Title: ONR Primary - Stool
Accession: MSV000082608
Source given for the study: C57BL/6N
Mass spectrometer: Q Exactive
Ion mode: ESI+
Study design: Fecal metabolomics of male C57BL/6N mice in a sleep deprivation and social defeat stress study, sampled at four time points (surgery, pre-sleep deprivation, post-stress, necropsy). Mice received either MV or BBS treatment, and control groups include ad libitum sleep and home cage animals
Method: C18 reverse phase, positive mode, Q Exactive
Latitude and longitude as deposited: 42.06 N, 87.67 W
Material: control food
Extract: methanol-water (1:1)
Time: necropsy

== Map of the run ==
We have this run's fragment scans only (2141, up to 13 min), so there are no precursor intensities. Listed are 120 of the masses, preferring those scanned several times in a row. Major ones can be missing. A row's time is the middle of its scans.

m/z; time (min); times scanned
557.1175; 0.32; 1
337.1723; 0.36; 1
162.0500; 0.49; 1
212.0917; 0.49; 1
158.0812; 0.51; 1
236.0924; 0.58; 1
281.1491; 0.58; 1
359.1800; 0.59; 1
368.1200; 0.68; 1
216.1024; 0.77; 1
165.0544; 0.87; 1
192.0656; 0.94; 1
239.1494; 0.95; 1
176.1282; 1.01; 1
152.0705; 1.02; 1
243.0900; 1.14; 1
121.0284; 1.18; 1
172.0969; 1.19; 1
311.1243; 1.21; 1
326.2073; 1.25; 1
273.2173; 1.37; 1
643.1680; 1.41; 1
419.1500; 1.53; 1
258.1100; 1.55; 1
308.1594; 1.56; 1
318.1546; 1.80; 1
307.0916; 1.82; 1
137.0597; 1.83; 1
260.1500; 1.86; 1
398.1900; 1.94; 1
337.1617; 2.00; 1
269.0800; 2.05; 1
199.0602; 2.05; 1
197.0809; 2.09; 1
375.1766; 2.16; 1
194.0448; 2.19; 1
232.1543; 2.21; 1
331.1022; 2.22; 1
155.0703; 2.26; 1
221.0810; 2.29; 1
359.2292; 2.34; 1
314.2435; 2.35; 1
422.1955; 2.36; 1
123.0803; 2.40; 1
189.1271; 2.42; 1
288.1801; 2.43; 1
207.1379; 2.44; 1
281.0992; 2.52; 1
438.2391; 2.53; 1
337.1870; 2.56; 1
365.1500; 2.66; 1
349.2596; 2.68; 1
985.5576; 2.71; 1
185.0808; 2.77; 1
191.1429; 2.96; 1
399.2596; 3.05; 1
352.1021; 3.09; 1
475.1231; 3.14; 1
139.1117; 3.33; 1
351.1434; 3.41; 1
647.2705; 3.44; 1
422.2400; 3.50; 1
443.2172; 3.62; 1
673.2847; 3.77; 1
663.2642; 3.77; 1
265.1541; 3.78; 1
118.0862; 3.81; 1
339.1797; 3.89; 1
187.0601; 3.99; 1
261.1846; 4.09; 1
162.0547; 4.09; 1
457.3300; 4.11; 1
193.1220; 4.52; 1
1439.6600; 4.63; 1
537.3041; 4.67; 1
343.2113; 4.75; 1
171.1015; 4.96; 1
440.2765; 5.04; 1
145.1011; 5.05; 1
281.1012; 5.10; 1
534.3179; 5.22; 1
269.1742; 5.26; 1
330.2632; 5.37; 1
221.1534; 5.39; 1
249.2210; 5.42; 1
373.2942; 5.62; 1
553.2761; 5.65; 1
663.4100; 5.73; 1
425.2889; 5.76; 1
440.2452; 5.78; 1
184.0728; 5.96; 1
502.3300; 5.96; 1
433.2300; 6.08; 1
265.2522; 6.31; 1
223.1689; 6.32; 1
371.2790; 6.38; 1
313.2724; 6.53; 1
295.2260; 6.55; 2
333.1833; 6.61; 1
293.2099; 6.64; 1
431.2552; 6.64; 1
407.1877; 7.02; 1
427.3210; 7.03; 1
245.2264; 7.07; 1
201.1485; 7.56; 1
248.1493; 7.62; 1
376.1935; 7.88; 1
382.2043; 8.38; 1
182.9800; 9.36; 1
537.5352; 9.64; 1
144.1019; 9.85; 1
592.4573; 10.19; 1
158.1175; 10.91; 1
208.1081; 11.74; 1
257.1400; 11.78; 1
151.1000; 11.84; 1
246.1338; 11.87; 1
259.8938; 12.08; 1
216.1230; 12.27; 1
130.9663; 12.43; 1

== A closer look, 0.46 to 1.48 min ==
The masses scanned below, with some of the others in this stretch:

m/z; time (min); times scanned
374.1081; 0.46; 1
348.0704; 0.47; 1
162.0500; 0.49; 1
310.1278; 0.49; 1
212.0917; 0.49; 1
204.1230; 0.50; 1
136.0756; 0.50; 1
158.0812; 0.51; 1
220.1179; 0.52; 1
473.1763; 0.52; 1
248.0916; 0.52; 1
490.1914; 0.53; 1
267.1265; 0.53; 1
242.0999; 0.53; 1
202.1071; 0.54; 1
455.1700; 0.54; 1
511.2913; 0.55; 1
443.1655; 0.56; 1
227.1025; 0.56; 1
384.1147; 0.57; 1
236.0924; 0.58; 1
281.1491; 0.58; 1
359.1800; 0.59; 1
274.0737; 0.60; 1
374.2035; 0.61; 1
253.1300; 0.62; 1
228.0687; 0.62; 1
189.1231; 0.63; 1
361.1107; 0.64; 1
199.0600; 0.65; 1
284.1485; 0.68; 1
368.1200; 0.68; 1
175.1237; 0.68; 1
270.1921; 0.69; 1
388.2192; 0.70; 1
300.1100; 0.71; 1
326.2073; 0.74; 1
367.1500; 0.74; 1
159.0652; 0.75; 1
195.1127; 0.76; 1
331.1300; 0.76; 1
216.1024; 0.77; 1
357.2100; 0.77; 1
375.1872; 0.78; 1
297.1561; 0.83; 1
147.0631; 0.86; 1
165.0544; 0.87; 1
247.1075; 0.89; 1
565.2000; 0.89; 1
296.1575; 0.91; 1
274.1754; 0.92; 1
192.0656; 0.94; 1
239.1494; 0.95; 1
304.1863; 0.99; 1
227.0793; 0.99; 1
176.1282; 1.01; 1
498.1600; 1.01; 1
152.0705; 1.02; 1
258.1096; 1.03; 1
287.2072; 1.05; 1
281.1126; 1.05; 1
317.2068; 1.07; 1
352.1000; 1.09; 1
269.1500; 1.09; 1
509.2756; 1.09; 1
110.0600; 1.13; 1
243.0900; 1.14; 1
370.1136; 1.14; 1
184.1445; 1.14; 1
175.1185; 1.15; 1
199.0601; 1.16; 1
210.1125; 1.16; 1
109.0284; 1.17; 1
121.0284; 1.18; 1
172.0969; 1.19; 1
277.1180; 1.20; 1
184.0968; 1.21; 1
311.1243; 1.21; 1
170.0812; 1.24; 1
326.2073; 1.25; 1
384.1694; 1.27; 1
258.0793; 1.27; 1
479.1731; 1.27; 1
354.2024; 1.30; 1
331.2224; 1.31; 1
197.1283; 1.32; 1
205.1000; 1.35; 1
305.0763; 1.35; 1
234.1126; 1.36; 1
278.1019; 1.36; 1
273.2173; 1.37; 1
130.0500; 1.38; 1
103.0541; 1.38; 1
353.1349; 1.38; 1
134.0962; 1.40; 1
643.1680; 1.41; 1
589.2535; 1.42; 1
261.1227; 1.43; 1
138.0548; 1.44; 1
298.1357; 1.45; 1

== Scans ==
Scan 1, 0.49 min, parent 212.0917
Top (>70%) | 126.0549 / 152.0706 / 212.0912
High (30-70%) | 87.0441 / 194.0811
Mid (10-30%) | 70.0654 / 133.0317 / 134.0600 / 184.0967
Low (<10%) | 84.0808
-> Assigned product ions: 194.0811 C10H12NO3+, 152.0706 C8H10NO2+, 126.0549 C6H8NO2+, 87.0441 C4H7O2+. Ion C10H14NO4+, likely [M+H]+ of C10H13NO4; structure open. (p = 0.84)

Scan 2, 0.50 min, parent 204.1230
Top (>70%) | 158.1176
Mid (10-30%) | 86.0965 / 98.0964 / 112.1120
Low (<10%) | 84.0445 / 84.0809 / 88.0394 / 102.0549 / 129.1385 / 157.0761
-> Assigned ions: 158.1176 C8H16NO2+, 112.1120 C7H14N+, 98.0964 C6H12N+, 86.0965 C5H12N+. The ion is C9H18NO4+. (p = 1.00)

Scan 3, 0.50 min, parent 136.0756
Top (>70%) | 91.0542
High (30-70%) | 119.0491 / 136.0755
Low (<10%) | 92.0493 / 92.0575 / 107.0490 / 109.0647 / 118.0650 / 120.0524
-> Assigned ions: 119.0491 C8H7O+, 118.0650 C8H8N+, 91.0542 C7H7+. The ion is C8H10NO+. Possibly formed in the source. (p = 1.00)

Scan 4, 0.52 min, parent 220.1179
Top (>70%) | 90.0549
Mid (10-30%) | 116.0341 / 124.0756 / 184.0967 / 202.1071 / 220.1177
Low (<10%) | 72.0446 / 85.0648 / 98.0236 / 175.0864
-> The precursor loses H2O (water) to 202.1071, H4O2 (two waters) to 184.0967. pantothenic acid, C9H17NO5, [M+H]+, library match (level 2). SMILES C(CC(=O)O)NC(=O)C(O)C(C)(C)CO

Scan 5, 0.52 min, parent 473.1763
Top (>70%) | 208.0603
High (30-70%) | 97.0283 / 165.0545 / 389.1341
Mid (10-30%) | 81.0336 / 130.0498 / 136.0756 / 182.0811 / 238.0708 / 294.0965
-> Assigned ions: 389.1341 C19H21N2O7+, 208.0603 C10H10NO4+, 182.0811 C9H12NO3+, 165.0545 C9H9O3+, 130.0498 C5H8NO3+, 97.0283 C5H5O2+. Ion C20H29N2O11+, likely [M+H]+ of C20H28N2O11; structure open. (p = 0.99). Likely class: Carboxylic acids and derivatives.
Possible structures for C20H28N2O11 [M+H]+ (probability): O=C(CCC(NCC(=O)C(O)C(O)C(O)CO)C(=O)O)NC(Cc1ccc(O)cc1)C(=O)O (in silico) 0.12; not listed 0.88

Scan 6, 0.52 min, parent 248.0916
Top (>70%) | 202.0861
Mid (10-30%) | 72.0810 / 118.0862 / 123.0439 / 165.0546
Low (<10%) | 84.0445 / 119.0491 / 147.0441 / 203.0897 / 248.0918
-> Assigned product ions: 202.0861 C12H12NO2+, 165.0546 C9H9O3+, 147.0441 C9H7O2+, 123.0439 C7H7O2+, 119.0491 C8H7O+, 84.0445 C4H6NO+. The ion is C13H14NO4+. (p = 0.99)

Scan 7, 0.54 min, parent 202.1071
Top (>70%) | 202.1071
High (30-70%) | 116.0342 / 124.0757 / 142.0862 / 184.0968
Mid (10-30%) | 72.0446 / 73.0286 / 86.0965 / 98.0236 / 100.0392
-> Comes out with scan 4, and the two masses fit one molecule, C9H17NO5, as [M+H]+ there and [M+H-H2O]+ here. The ion is then C9H16NO4+.

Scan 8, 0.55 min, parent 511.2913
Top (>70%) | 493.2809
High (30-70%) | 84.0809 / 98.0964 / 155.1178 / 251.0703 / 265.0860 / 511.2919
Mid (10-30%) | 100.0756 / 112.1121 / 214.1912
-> Assigned ions: 493.2809 C28H37N4O4+, 265.0860 C17H13O3+, 155.1178 C8H15N2O+, 98.0964 C6H12N+. Ion C28H39N4O5+, likely [M+H]+ of C28H38N4O5; structure open. (p = 0.91)

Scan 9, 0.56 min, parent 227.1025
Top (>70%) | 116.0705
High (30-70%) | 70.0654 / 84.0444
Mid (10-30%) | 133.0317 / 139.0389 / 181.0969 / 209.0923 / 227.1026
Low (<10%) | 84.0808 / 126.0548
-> Peaks explained: 116.0705 C5H10NO2+, 84.0444 C4H6NO+. Ion C10H15N2O4+, likely [M+H]+ of C10H14N2O4; structure open. (p = 0.94)

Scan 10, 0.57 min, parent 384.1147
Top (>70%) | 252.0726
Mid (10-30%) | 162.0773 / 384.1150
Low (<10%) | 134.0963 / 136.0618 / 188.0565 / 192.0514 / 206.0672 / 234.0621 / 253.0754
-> Losses: C5H8O4 (an anhydropentose) to 252.0726. [M+H]+, C14H17N5O8, O=C(O)CC(Nc1ncnc2c1ncn2C1OC(CO)C(O)C1O)C(=O)O, S-N6-succinyladenosine [level 2]

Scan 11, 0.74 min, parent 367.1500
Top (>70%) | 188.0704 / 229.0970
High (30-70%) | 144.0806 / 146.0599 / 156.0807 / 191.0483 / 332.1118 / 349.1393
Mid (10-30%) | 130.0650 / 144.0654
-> Assigned ions: 332.1118 C17H18NO6+, 229.0970 C13H13N2O2+, 188.0704 C11H10NO2+, 146.0599 C9H8NO+. Tentative: 1-beta-D-Glucopyranosyl-L-tryptophan (C17H22N2O7, [M+H]+), NC(Cc1cn(C2OC(CO)C(O)C(O)C2O)c2ccccc12)C(=O)O, or a close isomer. Class: Nucleosides, nucleotides, and analogues > Nucleoside and nucleotide analogues.

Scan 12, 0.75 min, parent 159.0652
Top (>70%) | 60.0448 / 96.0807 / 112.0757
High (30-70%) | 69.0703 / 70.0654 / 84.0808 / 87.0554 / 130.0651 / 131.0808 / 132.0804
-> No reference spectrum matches. No confident formula. Low-mass fragments fit 96.0807 C6H10N+, 87.0554 C3H7N2O+, 69.0703 C5H9+.

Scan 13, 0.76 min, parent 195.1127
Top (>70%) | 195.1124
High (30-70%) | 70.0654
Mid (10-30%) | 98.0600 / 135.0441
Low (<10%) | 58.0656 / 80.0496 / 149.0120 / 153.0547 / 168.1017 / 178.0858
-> Peaks explained: 168.1017 C9H14NO2+, 135.0441 C8H7O2+, 98.0600 C5H8NO+, 70.0654 C4H8N+. [M+H]+ of C10H14N2O2; a weak lead is O=C1C2CCCN2C(=O)C2CCCN12 or something close to it. (p = 0.67)

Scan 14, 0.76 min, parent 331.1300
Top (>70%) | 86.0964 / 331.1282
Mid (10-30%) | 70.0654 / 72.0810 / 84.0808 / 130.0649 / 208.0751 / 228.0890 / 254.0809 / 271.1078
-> Comes out with scan 11, and the two masses fit one molecule, C17H22N2O7, as [M+H]+ there and [M+H-2H2O]+ here. Going by this scan only: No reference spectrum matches. No confident formula. Low-mass fragments fit 130.0649 C9H8N+, 86.0964 C5H12N+, 84.0808 C5H10N+, 72.0810 C4H10N+, 70.0654 C4H8N+. Often a marker: 130.0649 (indole methylene), 86.0964 (leucine or isoleucine immonium), 84.0808 (lysine or pipecolate immonium); isomers are possible.

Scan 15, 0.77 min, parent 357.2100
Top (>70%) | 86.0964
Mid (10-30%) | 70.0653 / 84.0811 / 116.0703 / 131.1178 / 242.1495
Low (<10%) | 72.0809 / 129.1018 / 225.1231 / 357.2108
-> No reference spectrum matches. No confident formula. Low-mass fragments fit 131.1178 C6H15N2O+, 116.0703 C5H10NO2+, 86.0964 C5H12N+, 84.0811 C5H10N+, 70.0653 C4H8N+. Often a marker: 86.0964 (leucine or isoleucine immonium), 70.0653 (proline immonium); isomers are possible.

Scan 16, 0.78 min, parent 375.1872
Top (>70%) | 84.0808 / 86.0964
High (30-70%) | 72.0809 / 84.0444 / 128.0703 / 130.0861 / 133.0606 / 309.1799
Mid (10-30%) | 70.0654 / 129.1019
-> Tentative composition C15H27N4O7+. This spectrum alone may not be enough to confirm it. (p = 0.53)

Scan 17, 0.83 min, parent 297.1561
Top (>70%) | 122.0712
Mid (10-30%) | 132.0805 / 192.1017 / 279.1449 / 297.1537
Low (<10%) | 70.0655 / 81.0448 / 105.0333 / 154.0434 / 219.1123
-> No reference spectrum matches. Tentative formulas, best first: C13H21N4O4+, score 0.61. Top candidate: [M+H]+ of C13H20N4O4. Under C13H21N4O4+: assigned ions: 279.1449 C13H19N4O3+, 192.1017 C11H14NO2+, 132.0805 C9H10N+, 122.0712 C6H8N3+, 105.0333 C7H5O+, 81.0448 C4H5N2+. Neutral losses: H2O to 279.1449.

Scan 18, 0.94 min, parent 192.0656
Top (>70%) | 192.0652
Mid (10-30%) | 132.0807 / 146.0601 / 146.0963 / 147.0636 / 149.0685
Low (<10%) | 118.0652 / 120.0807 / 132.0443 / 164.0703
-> Peaks explained: 164.0703 C9H10NO2+, 146.0601 C9H8NO+, 120.0807 C8H10N+. Tentative composition C10H10NO3+. (p = 0.87)

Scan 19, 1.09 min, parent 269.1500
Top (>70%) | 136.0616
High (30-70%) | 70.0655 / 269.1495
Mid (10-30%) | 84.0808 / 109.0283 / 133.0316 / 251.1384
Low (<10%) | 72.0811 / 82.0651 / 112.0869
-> Tentative composition C13H21N2O4+. A better scan would help confirm this.

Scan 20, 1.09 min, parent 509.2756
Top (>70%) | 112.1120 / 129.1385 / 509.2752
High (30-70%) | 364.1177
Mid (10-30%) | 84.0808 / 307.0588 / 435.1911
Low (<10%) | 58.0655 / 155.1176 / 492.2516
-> Assigned product ions: 129.1385 C7H17N2+, 112.1120 C7H14N+. Ion C28H37N4O5+, likely [M+H]+ of C28H36N4O5; structure open. (p = 0.98)

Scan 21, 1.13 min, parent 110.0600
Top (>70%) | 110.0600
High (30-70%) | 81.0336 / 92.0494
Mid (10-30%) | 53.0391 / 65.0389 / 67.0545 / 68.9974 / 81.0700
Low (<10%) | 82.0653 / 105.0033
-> Assigned ions: 92.0494 C6H6N+, 82.0653 C5H8N+, 81.0336 C5H5O+, 67.0545 C5H7+, 65.0389 C5H5+, 53.0391 C4H5+. The ion is C6H8NO+. (p = 1.00)

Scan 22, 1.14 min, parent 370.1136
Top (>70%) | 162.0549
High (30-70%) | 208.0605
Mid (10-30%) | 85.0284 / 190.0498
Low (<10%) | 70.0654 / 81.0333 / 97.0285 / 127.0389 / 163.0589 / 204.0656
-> Peaks explained: 208.0605 C10H10NO4+, 190.0498 C10H8NO3+, 162.0549 C9H8NO2+, 97.0285 C5H5O2+, 85.0284 C4H5O2+, 70.0654 C4H8N+. Ion C16H20NO9+, likely [M+H]+ of C16H19NO9; structure open. (p = 0.98).
Possible structures for C16H19NO9 [M+H]+ (probability): 7-hydroxy-2-oxindole-3-acetic acid beta-glucoside, O=C(O)CC1C(=O)Nc2c(OC3OC(CO)C(O)C(O)C3O)cccc21 0.15; not listed 0.85

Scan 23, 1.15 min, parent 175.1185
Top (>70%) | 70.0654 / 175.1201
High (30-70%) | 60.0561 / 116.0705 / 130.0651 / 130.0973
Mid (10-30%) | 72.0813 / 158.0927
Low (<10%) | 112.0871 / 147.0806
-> Peaks explained: 158.0927 C6H12N3O2+, 130.0973 C5H12N3O+, 116.0705 C5H10NO2+, 70.0654 C4H8N+. Tentative: Arginine (C6H14N4O2, [M+H]+), N=C(N)NCCCC(N)C(=O)O, or a close isomer.

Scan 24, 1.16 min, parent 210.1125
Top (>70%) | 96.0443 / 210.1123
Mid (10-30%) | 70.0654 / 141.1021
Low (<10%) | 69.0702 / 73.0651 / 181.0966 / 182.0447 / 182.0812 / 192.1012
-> Fragments: 192.1012 C11H14NO2+, 182.0812 C9H12NO3+, 96.0443 C5H6NO+, 73.0651 C4H9O+, 70.0654 C4H8N+, 69.0702 C5H9+. The ion is C11H16NO3+. (p = 0.95).
Possible structures for C11H15NO3 [M+H]+ (probability): CCC(C)C(C(=O)O)n1ccccc1=O (in silico) 0.08; 6-(4-oxo-1-pyridinyl)hexanoic acid, O=C(O)CCCCCn1ccc(=O)cc1 0.04; not listed 0.88

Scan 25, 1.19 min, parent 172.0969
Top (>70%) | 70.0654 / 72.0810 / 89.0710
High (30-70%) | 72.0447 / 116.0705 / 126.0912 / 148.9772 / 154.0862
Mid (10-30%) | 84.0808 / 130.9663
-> Fragment formulas: 72.0810 C4H10N+, 70.0654 C4H8N+. Ion C8H14NO3+, likely [M+H]+ of C8H13NO3; structure open. (p = 0.91).
Possible structures for C8H13NO3 [M+H]+ (probability): 1-propanoylproline, CCC(=O)N1CCCC1C(=O)O 0.14; not listed 0.86

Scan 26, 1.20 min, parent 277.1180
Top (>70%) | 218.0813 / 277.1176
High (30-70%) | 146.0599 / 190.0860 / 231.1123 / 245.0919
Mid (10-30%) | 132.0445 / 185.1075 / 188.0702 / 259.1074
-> Ion C14H17N2O4+, likely [M+H]+ of C14H16N2O4; structure open. (p = 0.97)

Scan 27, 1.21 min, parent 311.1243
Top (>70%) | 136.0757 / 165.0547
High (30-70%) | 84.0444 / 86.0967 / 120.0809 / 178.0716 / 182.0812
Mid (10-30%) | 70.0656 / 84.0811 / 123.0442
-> Diagnostic: 136.0757 tyrosine immonium. Formula C14H18N2O6, ion [M+H]+. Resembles Glutamyltyrosine (NC(CCC(O)=NC(Cc1ccc(O)cc1)C(=O)O)C(=O)O) but not peak for peak; possibly an isomer. The isomer alpha-Glutamyl-Tyrosine (NC(CCC(=O)O)C(=O)NC(Cc1ccc(O)cc1)C(=O)O) fits about as well.

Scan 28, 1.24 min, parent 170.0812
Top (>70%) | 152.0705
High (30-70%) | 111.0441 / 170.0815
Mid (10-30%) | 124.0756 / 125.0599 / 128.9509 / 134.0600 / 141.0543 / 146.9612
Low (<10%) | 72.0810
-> Ion C8H12NO3+, likely [M+H]+ of C8H11NO3; structure open. (p = 0.76).
Possible structures for C8H11NO3 [M+H]+ (probability): Norepinephrine, NCC(O)c1ccc(O)c(O)c1 0.08; pyridoxine, Cc1ncc(CO)c(CO)c1O 0.05; 4-[(R)-hydroxy(methylamino)methyl]benzene-1,2-diol, CNC(O)c1ccc(O)c(O)c1 0.04; not listed 0.83

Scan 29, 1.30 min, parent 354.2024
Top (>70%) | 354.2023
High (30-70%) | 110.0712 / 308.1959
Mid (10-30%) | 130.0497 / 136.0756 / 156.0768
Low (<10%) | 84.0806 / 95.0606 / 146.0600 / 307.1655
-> Peaks explained: 308.1959 C16H26N3O3+, 156.0768 C6H10N3O2+, 136.0756 C8H10NO+, 130.0497 C5H8NO3+, 110.0712 C5H8N3+, 84.0806 C5H10N+. Ion C17H28N3O5+, likely [M+H]+ of C17H27N3O5; structure open. (p = 0.85).
Possible structures for C17H27N3O5 [M+H]+ (probability): O=C(O)CCCCCCCCCC(=O)NC(Cc1cnc[nH]1)C(=O)O (in silico) 0.18; CCCCCC1OC(O)CC1n1cnc(CC(NC(C)=O)C(=O)O)c1 0.03; not listed 0.79

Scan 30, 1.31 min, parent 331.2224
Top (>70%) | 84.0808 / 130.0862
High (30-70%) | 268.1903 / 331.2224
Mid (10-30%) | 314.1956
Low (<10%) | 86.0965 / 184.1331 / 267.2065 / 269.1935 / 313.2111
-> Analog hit: Lys-C8:0 | CCCCCCCC(=O)NC(CCCCN)C(=O)O | [M+H]+ | delta +58.0055 | +C2H2O2. 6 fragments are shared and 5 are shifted. Likely C16H30N2O5, observed as [M+H]+. The scaffold is a hypothesis.

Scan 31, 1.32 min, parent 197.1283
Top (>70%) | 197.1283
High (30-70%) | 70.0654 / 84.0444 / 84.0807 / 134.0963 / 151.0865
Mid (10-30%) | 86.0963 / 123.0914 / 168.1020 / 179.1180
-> Fragments: 151.0865 C8H11N2O+, 134.0963 C9H12N+. The ion is C10H17N2O2+. (p = 0.98)

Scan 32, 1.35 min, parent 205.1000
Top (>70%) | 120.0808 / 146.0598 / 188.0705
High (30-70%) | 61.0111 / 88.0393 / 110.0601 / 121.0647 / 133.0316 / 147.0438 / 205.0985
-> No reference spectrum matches. No confident formula. Low-mass fragments fit 88.0393 C3H6NO2+.

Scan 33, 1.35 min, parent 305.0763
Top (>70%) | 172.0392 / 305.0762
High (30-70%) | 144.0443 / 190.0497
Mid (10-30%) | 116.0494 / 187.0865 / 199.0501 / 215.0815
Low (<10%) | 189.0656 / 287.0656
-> Peaks explained: 190.0497 C10H8NO3+, 172.0392 C10H6NO2+, 144.0443 C9H6NO+. [M+H]+ of C14H12N2O6; a weak lead is 2-(2-oxo-1,2-dihydroquinoline-4-carboxamido)succinic acid, O=C(O)CC(NC(=O)c1cc(O)nc2ccccc12)C(=O)O or something close to it. (p = 0.51). Likely class: Carboxylic acids and derivatives.
Possible structures for C14H12N2O6 [M+H]+ (probability): 2-(2-oxo-1,2-dihydroquinoline-4-carboxamido)succinic acid, O=C(O)CC(NC(=O)c1cc(O)nc2ccccc12)C(=O)O 0.30; not listed 0.70

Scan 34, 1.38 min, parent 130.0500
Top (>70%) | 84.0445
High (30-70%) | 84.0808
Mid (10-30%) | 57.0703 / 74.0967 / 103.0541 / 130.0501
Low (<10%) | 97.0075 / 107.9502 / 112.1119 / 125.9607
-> [M+H]+ of C5H7NO3; best candidate, uncertain: Pyroglutamic acid, O=C1CCC(C(=O)O)N1. (p = 0.69).
Possible structures (probability): Pyroglutamic acid, O=C1CCC(C(=O)O)N1 as [M+H]+ 0.69; glutamic acid, NC(CCC(=O)O)C(=O)O as [M+H-H2O]+ 0.09; not listed 0.22

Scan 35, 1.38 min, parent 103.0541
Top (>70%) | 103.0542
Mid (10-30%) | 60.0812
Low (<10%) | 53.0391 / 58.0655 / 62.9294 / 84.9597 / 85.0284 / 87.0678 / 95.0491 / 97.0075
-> The ion is C8H7+.

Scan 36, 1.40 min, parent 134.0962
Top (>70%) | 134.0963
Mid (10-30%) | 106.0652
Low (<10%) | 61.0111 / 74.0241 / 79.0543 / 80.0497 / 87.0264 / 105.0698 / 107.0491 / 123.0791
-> Tentative composition C9H12N+.

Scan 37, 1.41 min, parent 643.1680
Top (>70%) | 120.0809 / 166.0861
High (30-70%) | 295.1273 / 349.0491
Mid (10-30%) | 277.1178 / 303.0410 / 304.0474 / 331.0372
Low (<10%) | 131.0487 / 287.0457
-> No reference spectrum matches. No confident formula. Low-mass fragments fit 120.0809 C8H10N+. Often a marker: 120.0809 (phenylalanine immonium); isomers are possible.

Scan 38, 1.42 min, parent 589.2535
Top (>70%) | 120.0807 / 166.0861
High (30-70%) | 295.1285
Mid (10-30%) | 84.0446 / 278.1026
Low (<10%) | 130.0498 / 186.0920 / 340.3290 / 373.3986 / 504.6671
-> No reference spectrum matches. Tentative formulas, best first: C33H37N2O8+, score 0.19. Low-mass fragments fit 130.0498 C5H8NO3+, 120.0807 C8H10N+, 84.0446 C4H6NO+. Often a marker: 120.0807 (phenylalanine immonium); isomers are possible.

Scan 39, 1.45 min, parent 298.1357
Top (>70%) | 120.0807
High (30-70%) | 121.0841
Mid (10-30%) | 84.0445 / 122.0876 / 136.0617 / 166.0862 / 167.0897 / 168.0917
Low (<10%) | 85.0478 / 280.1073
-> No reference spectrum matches. No confident formula. Low-mass fragments fit 120.0807 C8H10N+, 84.0445 C4H6NO+. Often a marker: 120.0807 (phenylalanine immonium), 84.0445 (glutamate or glutamine fragment); isomers are possible.

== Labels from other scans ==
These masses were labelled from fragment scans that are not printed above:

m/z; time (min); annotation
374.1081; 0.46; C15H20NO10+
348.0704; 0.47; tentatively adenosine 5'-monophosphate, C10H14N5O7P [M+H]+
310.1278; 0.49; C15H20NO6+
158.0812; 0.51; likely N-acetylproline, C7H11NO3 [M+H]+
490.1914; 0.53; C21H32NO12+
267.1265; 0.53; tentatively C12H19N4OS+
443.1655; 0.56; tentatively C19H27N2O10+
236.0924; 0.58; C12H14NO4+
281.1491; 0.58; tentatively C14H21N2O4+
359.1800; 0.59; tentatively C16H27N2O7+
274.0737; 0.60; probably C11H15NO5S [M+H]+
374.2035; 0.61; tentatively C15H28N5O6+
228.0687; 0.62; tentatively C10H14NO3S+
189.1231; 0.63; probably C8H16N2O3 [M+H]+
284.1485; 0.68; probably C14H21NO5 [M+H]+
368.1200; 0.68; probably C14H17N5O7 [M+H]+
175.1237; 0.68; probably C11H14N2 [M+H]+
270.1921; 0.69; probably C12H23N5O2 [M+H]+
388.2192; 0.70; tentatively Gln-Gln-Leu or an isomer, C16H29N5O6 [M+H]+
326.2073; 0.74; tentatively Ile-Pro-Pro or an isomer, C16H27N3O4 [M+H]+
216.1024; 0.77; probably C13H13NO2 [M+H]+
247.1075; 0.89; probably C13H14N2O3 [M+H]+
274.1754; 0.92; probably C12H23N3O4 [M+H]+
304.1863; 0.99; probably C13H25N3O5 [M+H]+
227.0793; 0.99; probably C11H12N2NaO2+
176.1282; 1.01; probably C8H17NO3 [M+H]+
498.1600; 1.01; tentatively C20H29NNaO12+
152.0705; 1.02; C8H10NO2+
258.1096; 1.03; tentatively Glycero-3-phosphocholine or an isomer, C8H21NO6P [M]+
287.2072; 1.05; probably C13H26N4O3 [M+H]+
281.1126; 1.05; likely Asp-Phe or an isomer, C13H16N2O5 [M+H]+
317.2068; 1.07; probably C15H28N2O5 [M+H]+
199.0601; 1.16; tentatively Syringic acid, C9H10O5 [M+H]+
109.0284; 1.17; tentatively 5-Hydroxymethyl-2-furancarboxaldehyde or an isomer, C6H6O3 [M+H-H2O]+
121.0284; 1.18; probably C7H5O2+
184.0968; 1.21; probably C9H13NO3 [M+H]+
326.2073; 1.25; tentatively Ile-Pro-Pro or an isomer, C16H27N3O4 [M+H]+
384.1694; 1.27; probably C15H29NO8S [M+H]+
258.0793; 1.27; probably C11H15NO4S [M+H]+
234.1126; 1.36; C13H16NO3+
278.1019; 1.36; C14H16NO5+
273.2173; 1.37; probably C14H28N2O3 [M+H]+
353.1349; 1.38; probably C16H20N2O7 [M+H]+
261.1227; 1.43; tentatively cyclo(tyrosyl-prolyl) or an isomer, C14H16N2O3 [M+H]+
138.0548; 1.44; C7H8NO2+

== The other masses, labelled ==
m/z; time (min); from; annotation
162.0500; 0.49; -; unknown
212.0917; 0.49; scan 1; probably C10H13NO4 [M+H]+
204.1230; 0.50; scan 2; C9H18NO4+
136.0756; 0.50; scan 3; C8H10NO+
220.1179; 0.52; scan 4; putatively pantothenic acid, C9H17NO5 [M+H]+
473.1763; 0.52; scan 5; probably C20H28N2O11 [M+H]+
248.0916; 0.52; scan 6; C13H14NO4+
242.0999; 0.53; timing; probably [M+Na]+ of the molecule that gives 220.1179 (putatively pantothenic acid)
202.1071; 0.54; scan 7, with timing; probably [M+H-H2O]+ of the molecule that gives 220.1179 (putatively pantothenic acid)
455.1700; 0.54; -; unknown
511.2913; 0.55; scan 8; probably C28H38N4O5 [M+H]+
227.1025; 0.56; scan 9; probably C10H14N2O4 [M+H]+
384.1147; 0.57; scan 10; putatively S-N6-succinyladenosine, C14H17N5O8 [M+H]+
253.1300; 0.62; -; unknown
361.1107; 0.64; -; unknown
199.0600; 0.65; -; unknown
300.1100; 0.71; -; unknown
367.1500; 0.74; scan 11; tentatively 1-beta-D-Glucopyranosyl-L-tryptophan or an isomer, C17H22N2O7 [M+H]+
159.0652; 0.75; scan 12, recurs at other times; unknown (perhaps background, or a peak's tail)
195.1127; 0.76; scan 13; tentatively O=C1C2CCCN2C(=O)C2CCCN12 or an isomer, C10H14N2O2 [M+H]+
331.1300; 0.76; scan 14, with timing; probably [M+H-2H2O]+ of the molecule that gives 367.1500 (tentatively 1-beta-D-Glucopyranosyl-L-tryptophan or an isomer)
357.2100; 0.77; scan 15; unknown
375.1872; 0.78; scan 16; tentatively C15H27N4O7+
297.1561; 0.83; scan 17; unknown
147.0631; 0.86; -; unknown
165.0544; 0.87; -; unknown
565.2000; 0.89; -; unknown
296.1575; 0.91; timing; probably [M+Na]+ of the molecule that gives 274.1754 (C12H23N3O4)
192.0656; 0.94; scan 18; tentatively C10H10NO3+
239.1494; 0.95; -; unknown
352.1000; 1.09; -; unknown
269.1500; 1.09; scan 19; tentatively C13H21N2O4+
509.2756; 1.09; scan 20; probably C28H36N4O5 [M+H]+
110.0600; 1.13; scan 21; C6H8NO+
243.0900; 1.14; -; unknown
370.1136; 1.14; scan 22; probably C16H19NO9 [M+H]+
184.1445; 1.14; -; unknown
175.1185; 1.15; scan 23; tentatively Arginine or an isomer, C6H14N4O2 [M+H]+
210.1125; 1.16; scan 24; C11H16NO3+
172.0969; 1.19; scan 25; probably C8H13NO3 [M+H]+
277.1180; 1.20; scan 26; probably C14H16N2O4 [M+H]+
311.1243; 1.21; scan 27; tentatively Glutamyltyrosine or an isomer, C14H18N2O6 [M+H]+
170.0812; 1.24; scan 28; probably C8H11NO3 [M+H]+
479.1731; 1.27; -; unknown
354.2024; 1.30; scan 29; probably C17H27N3O5 [M+H]+
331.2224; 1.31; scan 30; probably C16H30N2O5 [M+H]+
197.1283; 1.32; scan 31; C10H17N2O2+
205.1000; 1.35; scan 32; unknown
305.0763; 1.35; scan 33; tentatively 2-(2-oxo-1,2-dihydroquinoline-4-carboxamido)succinic acid or an isomer, C14H12N2O6 [M+H]+
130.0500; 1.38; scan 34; tentatively Pyroglutamic acid, C5H7NO3 [M+H]+
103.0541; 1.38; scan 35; probably C8H7+
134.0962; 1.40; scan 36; tentatively C9H12N+
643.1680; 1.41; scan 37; unknown
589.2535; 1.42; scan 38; unknown
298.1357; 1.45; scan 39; unknown

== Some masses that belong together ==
- At 0.52 min, 3 masses probably come from one molecule, putatively pantothenic acid (C9H17NO5): 220.1179 [M+H]+, 242.0999 [M+Na]+ and 202.1071 [M+H-H2O]+.
- At 0.74 min, 2 masses probably come from one molecule, tentatively 1-beta-D-Glucopyranosyl-L-tryptophan or an isomer (C17H22N2O7): 367.1500 [M+H]+ and 331.1300 [M+H-2H2O]+.
- At 0.92 min, 2 masses probably come from one molecule, C12H23N3O4: 274.1754 [M+H]+ and 296.1575 [M+Na]+.